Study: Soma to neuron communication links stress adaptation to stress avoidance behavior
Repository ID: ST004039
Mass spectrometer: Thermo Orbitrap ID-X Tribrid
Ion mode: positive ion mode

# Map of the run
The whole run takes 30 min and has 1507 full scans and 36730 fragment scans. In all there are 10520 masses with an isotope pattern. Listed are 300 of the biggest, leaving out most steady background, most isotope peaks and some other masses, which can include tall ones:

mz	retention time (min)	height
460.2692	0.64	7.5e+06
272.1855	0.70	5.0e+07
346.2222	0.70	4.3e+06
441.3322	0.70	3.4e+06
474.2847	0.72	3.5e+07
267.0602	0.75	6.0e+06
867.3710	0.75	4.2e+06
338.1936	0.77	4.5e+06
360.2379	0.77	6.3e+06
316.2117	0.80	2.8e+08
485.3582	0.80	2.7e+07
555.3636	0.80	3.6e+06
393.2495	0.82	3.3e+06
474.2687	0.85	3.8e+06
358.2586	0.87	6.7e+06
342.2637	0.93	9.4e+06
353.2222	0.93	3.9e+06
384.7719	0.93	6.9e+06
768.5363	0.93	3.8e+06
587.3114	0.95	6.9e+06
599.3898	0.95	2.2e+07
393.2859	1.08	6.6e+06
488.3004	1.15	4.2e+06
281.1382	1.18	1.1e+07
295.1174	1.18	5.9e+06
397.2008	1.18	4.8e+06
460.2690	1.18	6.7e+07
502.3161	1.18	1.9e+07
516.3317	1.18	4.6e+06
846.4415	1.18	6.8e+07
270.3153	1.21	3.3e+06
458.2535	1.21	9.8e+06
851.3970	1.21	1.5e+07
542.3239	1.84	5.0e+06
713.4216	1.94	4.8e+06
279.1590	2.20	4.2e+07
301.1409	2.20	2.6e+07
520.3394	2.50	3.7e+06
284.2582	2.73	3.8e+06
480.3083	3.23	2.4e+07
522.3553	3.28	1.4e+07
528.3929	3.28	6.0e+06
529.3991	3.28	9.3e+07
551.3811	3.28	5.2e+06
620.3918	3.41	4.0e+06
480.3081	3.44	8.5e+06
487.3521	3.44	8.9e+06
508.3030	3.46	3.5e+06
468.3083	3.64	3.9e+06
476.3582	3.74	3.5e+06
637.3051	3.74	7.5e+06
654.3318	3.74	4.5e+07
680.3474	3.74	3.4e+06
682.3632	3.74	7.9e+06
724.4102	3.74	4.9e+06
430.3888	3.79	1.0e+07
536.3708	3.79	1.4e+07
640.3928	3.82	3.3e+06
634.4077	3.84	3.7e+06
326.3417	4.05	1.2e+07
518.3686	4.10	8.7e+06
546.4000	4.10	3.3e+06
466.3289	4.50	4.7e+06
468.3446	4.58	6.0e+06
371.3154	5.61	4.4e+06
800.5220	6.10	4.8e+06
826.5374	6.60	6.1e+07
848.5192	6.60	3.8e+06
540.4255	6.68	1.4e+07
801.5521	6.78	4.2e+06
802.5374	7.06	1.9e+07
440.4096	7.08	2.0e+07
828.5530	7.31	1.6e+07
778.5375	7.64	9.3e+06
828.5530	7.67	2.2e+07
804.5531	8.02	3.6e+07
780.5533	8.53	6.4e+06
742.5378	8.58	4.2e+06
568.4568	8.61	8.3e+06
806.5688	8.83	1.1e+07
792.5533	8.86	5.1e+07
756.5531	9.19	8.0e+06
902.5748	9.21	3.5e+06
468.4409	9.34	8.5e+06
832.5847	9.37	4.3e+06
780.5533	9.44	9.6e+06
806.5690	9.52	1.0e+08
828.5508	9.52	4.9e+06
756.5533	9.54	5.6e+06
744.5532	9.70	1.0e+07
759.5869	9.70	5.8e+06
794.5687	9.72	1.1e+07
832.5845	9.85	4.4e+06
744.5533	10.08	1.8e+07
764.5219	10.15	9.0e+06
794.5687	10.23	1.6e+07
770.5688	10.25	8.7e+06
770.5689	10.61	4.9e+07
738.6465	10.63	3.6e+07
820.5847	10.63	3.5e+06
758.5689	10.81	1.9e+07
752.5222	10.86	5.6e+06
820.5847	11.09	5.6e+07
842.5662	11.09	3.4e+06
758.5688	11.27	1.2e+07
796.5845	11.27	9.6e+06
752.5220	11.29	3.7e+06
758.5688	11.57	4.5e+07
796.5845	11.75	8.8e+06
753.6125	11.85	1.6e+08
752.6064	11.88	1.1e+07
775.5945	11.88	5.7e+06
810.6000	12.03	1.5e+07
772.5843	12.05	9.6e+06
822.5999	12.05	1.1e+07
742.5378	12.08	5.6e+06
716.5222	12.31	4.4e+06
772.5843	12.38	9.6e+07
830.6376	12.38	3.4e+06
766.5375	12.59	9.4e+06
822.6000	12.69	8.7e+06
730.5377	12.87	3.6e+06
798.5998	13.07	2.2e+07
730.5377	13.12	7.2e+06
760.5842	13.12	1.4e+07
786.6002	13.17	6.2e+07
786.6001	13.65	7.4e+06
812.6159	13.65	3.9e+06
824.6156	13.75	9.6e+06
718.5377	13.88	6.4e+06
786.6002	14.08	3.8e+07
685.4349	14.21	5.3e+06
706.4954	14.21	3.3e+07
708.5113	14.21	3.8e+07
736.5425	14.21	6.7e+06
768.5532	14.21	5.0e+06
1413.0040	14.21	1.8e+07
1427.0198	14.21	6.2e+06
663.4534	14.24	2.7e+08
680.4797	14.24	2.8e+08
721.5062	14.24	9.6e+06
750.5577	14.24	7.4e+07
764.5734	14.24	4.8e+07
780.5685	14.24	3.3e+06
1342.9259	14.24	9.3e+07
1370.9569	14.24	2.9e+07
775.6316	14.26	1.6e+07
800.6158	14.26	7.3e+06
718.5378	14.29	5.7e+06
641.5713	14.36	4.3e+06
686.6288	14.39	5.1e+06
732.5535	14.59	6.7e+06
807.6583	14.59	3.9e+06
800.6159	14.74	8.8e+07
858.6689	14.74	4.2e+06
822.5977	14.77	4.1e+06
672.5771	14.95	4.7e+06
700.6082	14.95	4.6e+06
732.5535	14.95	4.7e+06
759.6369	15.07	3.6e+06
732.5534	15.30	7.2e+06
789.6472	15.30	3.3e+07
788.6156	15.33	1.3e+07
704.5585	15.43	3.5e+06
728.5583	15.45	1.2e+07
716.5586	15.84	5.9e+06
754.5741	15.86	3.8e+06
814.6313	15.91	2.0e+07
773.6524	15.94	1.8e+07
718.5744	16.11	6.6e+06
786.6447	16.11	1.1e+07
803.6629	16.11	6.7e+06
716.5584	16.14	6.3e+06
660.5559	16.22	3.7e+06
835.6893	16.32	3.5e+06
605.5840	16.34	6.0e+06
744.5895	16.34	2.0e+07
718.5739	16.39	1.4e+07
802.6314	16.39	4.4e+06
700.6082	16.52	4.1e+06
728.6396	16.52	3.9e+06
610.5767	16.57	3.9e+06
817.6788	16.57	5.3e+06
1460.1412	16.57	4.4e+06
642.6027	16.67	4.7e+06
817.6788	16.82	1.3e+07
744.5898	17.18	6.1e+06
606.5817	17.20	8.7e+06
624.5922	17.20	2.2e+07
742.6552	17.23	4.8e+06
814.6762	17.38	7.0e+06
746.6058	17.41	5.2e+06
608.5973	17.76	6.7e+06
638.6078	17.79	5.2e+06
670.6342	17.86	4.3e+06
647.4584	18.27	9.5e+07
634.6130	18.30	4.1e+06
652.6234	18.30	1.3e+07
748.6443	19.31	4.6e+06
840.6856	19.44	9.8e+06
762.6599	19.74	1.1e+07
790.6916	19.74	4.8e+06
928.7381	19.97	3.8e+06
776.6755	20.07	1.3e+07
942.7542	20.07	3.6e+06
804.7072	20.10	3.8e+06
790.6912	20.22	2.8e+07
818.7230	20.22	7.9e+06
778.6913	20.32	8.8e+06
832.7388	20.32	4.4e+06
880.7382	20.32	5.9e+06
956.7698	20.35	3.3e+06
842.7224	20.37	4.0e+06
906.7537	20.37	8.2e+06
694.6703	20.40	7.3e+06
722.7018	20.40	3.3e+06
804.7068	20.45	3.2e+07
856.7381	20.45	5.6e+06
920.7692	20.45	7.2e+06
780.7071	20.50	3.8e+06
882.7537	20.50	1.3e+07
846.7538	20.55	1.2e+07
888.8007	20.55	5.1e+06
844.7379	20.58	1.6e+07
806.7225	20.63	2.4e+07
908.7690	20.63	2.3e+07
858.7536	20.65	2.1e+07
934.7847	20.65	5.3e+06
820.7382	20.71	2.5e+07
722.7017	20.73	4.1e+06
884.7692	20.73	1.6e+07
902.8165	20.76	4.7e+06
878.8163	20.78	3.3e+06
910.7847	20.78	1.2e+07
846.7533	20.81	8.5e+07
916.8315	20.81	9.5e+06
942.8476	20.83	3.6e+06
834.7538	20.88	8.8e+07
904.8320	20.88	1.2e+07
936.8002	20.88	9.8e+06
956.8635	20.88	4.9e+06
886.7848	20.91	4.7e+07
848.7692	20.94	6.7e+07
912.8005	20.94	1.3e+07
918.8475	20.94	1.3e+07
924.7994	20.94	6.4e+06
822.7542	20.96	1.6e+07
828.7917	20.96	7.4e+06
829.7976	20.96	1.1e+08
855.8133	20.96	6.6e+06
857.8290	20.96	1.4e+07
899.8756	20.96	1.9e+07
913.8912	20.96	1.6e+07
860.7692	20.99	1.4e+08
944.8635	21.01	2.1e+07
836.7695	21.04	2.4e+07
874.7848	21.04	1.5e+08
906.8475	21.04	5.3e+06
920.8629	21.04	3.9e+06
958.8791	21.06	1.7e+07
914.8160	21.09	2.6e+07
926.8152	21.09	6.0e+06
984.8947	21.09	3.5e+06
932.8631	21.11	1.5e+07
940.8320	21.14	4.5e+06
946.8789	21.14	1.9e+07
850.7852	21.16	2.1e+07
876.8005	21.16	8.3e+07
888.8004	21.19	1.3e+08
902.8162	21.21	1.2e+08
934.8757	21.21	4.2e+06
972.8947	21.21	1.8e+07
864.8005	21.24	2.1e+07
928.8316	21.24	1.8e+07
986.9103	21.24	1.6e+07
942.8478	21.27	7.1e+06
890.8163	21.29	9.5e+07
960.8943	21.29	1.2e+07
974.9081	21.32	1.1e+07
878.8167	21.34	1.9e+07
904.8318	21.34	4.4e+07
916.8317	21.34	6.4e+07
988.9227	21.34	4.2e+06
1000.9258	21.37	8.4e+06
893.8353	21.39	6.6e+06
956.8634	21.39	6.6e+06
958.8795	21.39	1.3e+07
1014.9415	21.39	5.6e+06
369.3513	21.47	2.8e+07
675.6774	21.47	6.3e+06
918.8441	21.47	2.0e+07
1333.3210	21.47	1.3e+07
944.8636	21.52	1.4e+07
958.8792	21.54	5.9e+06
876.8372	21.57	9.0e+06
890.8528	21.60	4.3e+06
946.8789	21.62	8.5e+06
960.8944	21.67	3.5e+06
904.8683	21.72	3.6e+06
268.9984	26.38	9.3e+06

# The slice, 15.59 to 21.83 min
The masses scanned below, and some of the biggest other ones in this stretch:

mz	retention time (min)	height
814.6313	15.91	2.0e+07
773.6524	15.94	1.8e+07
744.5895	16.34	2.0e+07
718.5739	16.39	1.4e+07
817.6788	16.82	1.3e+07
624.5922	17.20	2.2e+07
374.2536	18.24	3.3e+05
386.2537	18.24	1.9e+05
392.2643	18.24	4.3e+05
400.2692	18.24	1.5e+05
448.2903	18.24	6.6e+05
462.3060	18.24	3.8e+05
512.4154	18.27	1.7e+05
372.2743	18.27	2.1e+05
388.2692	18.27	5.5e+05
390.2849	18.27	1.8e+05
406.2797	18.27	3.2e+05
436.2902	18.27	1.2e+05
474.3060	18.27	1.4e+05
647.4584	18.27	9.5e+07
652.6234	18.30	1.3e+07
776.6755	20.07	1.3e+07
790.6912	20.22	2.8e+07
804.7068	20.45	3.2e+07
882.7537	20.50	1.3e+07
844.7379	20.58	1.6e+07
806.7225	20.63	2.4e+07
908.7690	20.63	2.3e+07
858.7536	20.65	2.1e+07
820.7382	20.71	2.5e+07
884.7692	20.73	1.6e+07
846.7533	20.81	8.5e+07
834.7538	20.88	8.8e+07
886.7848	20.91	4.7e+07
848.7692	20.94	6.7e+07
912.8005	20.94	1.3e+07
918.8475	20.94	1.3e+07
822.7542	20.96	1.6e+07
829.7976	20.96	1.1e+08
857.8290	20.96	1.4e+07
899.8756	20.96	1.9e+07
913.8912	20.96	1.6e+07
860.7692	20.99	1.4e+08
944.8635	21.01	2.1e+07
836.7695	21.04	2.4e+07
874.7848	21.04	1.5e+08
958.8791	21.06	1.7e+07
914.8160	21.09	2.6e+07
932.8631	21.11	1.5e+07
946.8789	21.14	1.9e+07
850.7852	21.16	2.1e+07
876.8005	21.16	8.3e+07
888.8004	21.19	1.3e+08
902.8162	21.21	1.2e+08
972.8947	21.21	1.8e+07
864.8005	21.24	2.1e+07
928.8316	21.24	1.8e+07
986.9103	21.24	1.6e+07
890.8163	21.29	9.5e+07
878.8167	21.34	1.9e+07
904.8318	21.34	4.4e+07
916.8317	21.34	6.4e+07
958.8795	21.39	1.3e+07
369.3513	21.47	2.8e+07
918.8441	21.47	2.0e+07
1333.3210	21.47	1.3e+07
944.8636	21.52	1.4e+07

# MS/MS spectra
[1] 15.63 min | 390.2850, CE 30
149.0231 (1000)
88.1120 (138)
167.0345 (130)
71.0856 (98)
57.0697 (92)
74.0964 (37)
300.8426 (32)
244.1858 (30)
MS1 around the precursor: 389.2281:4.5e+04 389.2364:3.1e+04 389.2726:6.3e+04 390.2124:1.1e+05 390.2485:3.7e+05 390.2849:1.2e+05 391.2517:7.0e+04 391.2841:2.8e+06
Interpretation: Composition C20H40NO6+; not identified further. This ion alone may not settle the call. Estimated probability 0.94.
Fragment ions:
  167.0345 = C8H7O4+
  149.0231 = C8H5O3+
  88.1120 = C5H14N+
  71.0856 = C5H11+
  57.0697 = C4H9+

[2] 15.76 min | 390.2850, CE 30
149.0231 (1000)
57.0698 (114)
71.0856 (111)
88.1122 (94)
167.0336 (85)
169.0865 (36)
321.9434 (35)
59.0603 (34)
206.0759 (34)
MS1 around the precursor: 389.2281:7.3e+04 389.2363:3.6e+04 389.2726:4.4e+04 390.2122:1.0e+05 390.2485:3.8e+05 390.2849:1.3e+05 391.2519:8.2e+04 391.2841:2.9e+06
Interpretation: Ion formula probably C20H40NO6+. This ion alone may not settle the call. Estimated probability 0.74. The spectrum may be mixed.
Fragment ions:
  167.0336 = C8H7O4+
  149.0231 = C8H5O3+
  88.1122 = C5H14N+
  71.0856 = C5H11+
  57.0698 = C4H9+

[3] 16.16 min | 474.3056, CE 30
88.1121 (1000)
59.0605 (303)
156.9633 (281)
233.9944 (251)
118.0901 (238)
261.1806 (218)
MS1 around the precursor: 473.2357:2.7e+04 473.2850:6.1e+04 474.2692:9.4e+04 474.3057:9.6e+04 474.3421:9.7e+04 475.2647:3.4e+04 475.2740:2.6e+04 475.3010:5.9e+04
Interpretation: By mass alone: 88.1121 C5H14N+, 59.0605 C2H7N2+. The spectrum may be mixed.

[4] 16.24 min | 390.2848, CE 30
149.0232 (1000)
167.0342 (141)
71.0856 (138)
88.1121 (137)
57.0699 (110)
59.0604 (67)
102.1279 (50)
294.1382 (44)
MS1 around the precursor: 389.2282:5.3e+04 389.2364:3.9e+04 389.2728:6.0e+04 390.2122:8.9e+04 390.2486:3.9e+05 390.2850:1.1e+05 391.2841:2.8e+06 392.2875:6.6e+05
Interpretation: By mass alone: 88.1121 C5H14N+, 71.0856 C5H11+, 59.0604 C2H7N2+, 57.0699 C4H9+. The spectrum may be mixed.

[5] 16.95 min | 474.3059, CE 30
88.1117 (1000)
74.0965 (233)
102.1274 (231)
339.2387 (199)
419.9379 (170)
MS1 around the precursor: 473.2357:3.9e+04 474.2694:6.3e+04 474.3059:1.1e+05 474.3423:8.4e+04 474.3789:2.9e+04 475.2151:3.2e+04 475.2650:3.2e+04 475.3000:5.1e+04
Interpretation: By mass alone: 102.1274 C6H16N+, 88.1117 C5H14N+, 74.0965 C4H12N+. The spectrum may be mixed.

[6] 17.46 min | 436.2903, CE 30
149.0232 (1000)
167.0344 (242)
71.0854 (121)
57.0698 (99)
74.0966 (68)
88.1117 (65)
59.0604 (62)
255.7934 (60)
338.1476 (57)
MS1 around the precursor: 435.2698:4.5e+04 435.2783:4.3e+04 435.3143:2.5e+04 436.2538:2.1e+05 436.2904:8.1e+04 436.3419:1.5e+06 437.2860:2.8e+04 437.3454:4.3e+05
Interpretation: By mass alone: 88.1117 C5H14N+, 74.0966 C4H12N+, 71.0854 C5H11+, 59.0604 C2H7N2+, 57.0698 C4H9+. The spectrum may be mixed.

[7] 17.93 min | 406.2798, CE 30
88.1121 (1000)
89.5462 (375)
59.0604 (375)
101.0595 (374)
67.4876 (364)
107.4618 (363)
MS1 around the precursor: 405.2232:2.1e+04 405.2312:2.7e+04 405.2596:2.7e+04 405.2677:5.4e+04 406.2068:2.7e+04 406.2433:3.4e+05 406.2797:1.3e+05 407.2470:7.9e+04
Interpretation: Ion formula probably C20H40NO7+. A better scan would help confirm this. Some main peaks are unassigned, so the spectrum may be mixed. The spectrum may be mixed.

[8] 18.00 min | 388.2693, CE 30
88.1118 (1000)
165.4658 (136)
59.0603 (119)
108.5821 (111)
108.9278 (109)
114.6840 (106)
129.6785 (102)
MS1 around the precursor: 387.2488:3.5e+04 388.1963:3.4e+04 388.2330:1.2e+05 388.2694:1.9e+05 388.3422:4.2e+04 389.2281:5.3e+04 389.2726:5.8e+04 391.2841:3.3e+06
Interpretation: Ion formula probably C20H38NO6+. A better scan would help confirm this. Estimated probability 0.88. The spectrum may be mixed.
Fragment ions:
  88.1118 = C5H14N+

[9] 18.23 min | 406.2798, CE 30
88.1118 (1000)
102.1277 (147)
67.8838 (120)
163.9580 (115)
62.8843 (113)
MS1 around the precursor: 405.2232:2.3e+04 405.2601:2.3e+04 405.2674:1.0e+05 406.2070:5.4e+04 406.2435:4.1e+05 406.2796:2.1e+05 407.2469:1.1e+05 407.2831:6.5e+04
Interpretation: Ranked ion formulas (unconfirmed): C20H40NO7+ 0.61. By mass alone: 102.1277 C6H16N+, 88.1118 C5H14N+. The spectrum may be mixed.

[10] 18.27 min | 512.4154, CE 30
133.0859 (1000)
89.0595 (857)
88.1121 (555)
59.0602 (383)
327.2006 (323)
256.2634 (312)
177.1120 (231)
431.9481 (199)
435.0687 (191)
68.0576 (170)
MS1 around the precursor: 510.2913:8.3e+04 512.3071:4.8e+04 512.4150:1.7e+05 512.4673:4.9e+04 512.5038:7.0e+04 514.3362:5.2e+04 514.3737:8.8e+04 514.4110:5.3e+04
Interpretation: Composition C26H58NO8+; not identified further. Estimated probability 0.99.
Fragment ions:
  327.2006 = C14H31O8+
  256.2634 = C16H34NO+
  177.1120 = C8H17O4+
  133.0859 = C6H13O3+
  89.0595 = C4H9O2+

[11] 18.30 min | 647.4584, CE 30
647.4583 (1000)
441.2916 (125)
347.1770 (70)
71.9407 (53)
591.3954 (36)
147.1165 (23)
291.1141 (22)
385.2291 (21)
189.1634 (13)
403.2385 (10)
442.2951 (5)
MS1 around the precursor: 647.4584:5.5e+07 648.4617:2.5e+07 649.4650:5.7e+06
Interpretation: Tentatively Irgafos 168, CC(C)(C)c1ccc(OP(Oc2ccc(C(C)(C)C)cc2C(C)(C)C)Oc2ccc(C(C)(C)C)cc2C(C)(C)C)c(C(C)(C)C)c1 (C42H63O3P, [M+H]+). Estimated probability 0.60.
Possible structures for C42H63O3P [M+H]+ (probability):
  Irgafos 168, CC(C)(C)c1ccc(OP(Oc2ccc(C(C)(C)C)cc2C(C)(C)C)Oc2ccc(C(C)(C)C)cc2C(C)(C)C)c(C(C)(C)C)c1, p=60%
  tris(3,5-ditert-butylphenyl) phosphite, CC(C)(C)c1cc(OP(Oc2cc(C(C)(C)C)cc(C(C)(C)C)c2)Oc2cc(C(C)(C)C)cc(C(C)(C)C)c2)cc(C(C)(C)C)c1, p=4%
  not listed, p=36%
Fragment ions:
  647.4583 = C42H64O3P+ (precursor)
  591.3954 = C38H56O3P+ (C4H8 lost)
  403.2385 = C24H36O3P+
  347.1770 = C20H28O3P+
  291.1141 = C16H20O3P+
  189.1634 = C14H21+
  147.1165 = C11H15+

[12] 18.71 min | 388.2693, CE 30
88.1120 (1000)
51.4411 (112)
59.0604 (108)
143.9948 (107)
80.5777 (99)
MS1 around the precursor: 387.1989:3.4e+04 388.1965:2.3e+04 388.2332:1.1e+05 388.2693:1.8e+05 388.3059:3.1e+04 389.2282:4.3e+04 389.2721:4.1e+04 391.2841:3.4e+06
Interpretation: Ion formula probably C20H38NO6+. A better scan would help confirm this. Estimated probability 0.77. The spectrum may be mixed.
Fragment ions:
  88.1120 = C5H14N+

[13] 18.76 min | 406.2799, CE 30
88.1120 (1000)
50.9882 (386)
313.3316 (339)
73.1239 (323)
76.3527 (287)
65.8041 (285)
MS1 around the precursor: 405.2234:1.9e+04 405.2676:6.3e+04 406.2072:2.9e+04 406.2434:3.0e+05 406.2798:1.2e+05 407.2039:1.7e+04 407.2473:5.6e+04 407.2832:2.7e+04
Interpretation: Ion formula probably C20H40NO7+. A better scan would help confirm this. Some main peaks are unassigned, so the spectrum may be mixed. The spectrum may be mixed.

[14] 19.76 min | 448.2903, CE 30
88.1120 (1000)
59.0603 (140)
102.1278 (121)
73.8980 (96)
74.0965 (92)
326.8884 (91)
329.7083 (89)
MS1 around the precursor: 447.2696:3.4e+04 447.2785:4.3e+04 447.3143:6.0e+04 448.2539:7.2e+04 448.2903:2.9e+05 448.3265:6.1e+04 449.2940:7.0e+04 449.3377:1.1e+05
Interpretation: By mass alone: 102.1278 C6H16N+, 88.1120 C5H14N+, 74.0965 C4H12N+, 59.0603 C2H7N2+.

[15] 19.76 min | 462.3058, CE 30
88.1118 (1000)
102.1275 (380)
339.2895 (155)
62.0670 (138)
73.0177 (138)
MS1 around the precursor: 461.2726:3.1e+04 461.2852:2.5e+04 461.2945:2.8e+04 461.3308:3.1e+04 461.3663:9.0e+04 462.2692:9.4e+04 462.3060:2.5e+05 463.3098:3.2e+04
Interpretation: Ranked ion formulas (unconfirmed): C23H44NO8+ 0.74. Assuming C23H44NO8+: peaks explained: 339.2895 C21H39O3+, 102.1275 C6H16N+, 88.1118 C5H14N+.

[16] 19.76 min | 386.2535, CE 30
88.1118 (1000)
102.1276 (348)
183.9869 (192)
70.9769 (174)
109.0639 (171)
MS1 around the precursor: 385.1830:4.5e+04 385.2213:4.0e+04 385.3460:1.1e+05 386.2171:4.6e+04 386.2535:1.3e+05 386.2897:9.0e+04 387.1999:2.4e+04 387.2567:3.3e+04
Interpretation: Ion formula probably C20H36NO6+. Estimated probability 0.89. The spectrum may be mixed.
Fragment ions:
  109.0639 = C7H9O+
  102.1276 = C6H16N+
  88.1118 = C5H14N+

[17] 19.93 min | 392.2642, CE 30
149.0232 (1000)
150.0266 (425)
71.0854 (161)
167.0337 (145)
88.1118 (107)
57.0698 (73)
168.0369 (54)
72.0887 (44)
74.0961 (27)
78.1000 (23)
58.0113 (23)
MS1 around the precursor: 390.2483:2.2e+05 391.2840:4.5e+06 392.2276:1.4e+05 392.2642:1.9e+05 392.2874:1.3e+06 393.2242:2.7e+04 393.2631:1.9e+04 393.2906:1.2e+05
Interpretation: Ion formula probably C19H38NO7+. This ion alone may not settle the call. Estimated probability 0.70. The spectrum may be mixed.
Fragment ions:
  167.0337 = C8H7O4+
  149.0232 = C8H5O3+
  88.1118 = C5H14N+
  71.0854 = C5H11+
  57.0698 = C4H9+

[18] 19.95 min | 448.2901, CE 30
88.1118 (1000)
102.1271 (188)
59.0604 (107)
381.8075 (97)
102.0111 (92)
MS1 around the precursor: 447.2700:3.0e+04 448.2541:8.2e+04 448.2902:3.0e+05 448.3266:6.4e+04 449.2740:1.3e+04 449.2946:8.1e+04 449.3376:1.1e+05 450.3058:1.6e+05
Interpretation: By mass alone: 102.1271 C6H16N+, 88.1118 C5H14N+, 59.0604 C2H7N2+.

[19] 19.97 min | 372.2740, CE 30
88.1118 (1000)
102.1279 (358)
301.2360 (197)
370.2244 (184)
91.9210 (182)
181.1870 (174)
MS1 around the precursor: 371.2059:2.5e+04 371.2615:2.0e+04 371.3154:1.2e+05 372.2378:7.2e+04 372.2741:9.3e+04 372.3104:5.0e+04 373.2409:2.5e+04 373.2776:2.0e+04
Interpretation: Ion formula probably C20H38NO5+. Estimated probability 0.82. The spectrum may be mixed.
Fragment ions:
  301.2360 = C17H33O4+ (C3H5NO lost)

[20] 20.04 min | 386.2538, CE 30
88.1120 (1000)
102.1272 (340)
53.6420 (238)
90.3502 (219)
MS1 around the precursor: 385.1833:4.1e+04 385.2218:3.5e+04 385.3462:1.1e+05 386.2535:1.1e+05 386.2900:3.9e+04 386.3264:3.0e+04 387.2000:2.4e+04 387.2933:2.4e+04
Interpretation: Ion formula probably C20H36NO6+. A better scan would help confirm this. Estimated probability 0.78. The spectrum may be mixed.
Fragment ions:
  102.1272 = C6H16N+
  88.1120 = C5H14N+

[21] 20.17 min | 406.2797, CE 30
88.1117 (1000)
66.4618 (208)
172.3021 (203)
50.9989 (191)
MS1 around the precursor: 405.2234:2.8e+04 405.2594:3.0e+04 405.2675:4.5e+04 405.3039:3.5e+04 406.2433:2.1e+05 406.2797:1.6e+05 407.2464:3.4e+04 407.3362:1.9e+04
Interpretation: Ion formula probably C20H40NO7+. This ion alone may not settle the call. Estimated probability 0.75. The spectrum may be mixed.
Fragment ions:
  88.1117 = C5H14N+

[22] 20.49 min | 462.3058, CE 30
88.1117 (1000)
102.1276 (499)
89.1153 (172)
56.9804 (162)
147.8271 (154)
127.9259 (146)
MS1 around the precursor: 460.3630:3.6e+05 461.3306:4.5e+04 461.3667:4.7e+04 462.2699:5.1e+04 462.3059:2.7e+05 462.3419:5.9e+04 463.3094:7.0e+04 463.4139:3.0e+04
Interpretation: Ranked ion formulas (unconfirmed): C23H44NO8+ 0.45. By mass alone: 102.1276 C6H16N+, 88.1117 C5H14N+.

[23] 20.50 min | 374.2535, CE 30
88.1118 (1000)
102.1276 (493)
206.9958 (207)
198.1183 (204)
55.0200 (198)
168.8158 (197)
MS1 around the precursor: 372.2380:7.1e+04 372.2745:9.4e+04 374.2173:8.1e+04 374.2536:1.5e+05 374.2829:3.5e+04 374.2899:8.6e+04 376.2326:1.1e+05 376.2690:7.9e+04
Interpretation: Ion formula probably C19H36NO6+. A better scan would help confirm this. Estimated probability 0.83. The spectrum may be mixed.
Fragment ions:
  102.1276 = C6H16N+
  88.1118 = C5H14N+

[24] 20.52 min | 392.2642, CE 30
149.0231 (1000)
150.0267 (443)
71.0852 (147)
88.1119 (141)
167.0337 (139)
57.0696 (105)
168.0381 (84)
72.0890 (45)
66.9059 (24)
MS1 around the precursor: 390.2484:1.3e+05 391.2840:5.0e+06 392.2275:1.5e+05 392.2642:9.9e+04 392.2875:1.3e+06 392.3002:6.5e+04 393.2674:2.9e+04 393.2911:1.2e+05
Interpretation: Ion formula probably C19H38NO7+. This ion alone may not settle the call. Estimated probability 0.53. The spectrum may be mixed.
Fragment ions:
  167.0337 = C8H7O4+
  149.0231 = C8H5O3+
  88.1119 = C5H14N+
  71.0852 = C5H11+
  57.0696 = C4H9+

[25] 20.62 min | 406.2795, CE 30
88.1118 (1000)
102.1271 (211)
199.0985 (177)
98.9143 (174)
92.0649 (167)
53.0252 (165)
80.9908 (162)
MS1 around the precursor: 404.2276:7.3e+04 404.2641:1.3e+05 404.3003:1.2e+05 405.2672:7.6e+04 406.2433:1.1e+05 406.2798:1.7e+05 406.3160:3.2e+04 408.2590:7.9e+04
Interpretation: Ion formula probably C20H40NO7+. This ion alone may not settle the call. Estimated probability 0.83.
Fragment ions:
  199.0985 = C13H13NO+•
  102.1271 = C6H16N+
  88.1118 = C5H14N+

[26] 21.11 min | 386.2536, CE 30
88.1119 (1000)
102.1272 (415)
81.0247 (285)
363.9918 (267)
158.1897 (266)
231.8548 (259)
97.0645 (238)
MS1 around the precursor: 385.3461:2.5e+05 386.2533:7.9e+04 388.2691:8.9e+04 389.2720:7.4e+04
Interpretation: Ion formula probably C20H36NO6+. A better scan would help confirm this. Estimated probability 0.88.
Fragment ions:
  158.1897 = C10H24N+
  102.1272 = C6H16N+
  97.0645 = C6H9O+
  88.1119 = C5H14N+

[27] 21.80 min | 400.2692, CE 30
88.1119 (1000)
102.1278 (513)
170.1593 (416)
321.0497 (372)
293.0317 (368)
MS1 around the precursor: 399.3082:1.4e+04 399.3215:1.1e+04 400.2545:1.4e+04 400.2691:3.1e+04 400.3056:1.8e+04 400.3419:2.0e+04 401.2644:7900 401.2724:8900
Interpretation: Ion formula probably C21H38NO6+. Estimated probability 0.72. The spectrum may be mixed.
Fragment ions:
  102.1278 = C6H16N+
  88.1119 = C5H14N+

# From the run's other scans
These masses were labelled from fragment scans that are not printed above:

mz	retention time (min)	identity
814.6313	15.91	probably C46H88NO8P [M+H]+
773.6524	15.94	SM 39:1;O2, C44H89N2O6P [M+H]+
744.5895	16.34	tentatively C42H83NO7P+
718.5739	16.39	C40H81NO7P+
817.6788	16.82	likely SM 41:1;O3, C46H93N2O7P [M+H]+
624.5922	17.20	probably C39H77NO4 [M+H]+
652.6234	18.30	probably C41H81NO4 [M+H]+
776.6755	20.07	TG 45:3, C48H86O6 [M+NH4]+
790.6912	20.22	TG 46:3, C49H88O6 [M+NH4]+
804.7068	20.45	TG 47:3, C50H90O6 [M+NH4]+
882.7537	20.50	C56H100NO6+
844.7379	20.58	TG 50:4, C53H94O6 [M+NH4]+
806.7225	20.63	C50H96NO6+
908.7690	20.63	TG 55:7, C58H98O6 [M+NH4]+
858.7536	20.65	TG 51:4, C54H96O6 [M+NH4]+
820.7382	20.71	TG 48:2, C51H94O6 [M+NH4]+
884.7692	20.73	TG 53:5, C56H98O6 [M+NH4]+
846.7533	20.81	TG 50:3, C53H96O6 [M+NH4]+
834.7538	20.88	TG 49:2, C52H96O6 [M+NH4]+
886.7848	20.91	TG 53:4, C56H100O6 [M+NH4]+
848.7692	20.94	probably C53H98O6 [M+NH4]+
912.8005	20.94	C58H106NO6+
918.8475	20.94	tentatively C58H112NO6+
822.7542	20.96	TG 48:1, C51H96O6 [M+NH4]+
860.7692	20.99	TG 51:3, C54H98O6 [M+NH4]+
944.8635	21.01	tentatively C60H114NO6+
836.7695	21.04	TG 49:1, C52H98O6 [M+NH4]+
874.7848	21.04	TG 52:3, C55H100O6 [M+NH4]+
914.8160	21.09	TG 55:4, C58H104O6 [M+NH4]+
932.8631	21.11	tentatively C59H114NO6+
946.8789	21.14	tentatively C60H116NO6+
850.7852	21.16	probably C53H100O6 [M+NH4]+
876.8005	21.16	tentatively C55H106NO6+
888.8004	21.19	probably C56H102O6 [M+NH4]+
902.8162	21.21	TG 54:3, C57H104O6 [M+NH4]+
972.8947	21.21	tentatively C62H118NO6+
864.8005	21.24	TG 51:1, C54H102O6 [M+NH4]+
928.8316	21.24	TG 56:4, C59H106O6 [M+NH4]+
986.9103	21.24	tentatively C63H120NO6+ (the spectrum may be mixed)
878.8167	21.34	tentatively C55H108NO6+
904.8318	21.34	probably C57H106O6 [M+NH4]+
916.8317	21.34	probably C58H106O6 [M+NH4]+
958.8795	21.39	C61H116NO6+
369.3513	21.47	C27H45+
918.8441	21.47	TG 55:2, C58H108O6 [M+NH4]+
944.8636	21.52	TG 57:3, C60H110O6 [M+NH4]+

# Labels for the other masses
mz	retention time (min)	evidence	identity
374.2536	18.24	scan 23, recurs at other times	tentatively C19H36NO6+ (the spectrum may be mixed) (perhaps background, or a peak's tail)
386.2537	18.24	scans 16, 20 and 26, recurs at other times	tentatively C20H36NO6+ (the spectrum may be mixed) (perhaps background, or a peak's tail)
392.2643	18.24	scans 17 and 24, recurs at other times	tentatively C19H38NO7+ (the spectrum may be mixed) (perhaps background, or a peak's tail)
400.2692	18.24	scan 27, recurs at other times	tentatively C21H38NO6+ (the spectrum may be mixed) (perhaps background, or a peak's tail)
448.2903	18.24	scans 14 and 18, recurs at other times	unknown (perhaps background, or a peak's tail)
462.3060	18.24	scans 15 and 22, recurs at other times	unknown (perhaps background, or a peak's tail)
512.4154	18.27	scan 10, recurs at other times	C26H58NO8+ (perhaps background, or a peak's tail)
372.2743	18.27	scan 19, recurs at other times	tentatively C20H38NO5+ (the spectrum may be mixed) (perhaps background, or a peak's tail)
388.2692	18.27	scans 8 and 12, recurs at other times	tentatively C20H38NO6+ (the spectrum may be mixed) (perhaps background, or a peak's tail)
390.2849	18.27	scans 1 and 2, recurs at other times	probably C20H40NO6+ (perhaps background, or a peak's tail)
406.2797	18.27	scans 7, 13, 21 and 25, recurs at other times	tentatively C20H40NO7+ (the spectrum may be mixed) (perhaps background, or a peak's tail)
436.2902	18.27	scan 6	unknown
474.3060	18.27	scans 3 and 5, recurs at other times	unknown (perhaps background, or a peak's tail)
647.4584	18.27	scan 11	tentatively Irgafos 168, C42H63O3P [M+H]+, usually a lab contaminant
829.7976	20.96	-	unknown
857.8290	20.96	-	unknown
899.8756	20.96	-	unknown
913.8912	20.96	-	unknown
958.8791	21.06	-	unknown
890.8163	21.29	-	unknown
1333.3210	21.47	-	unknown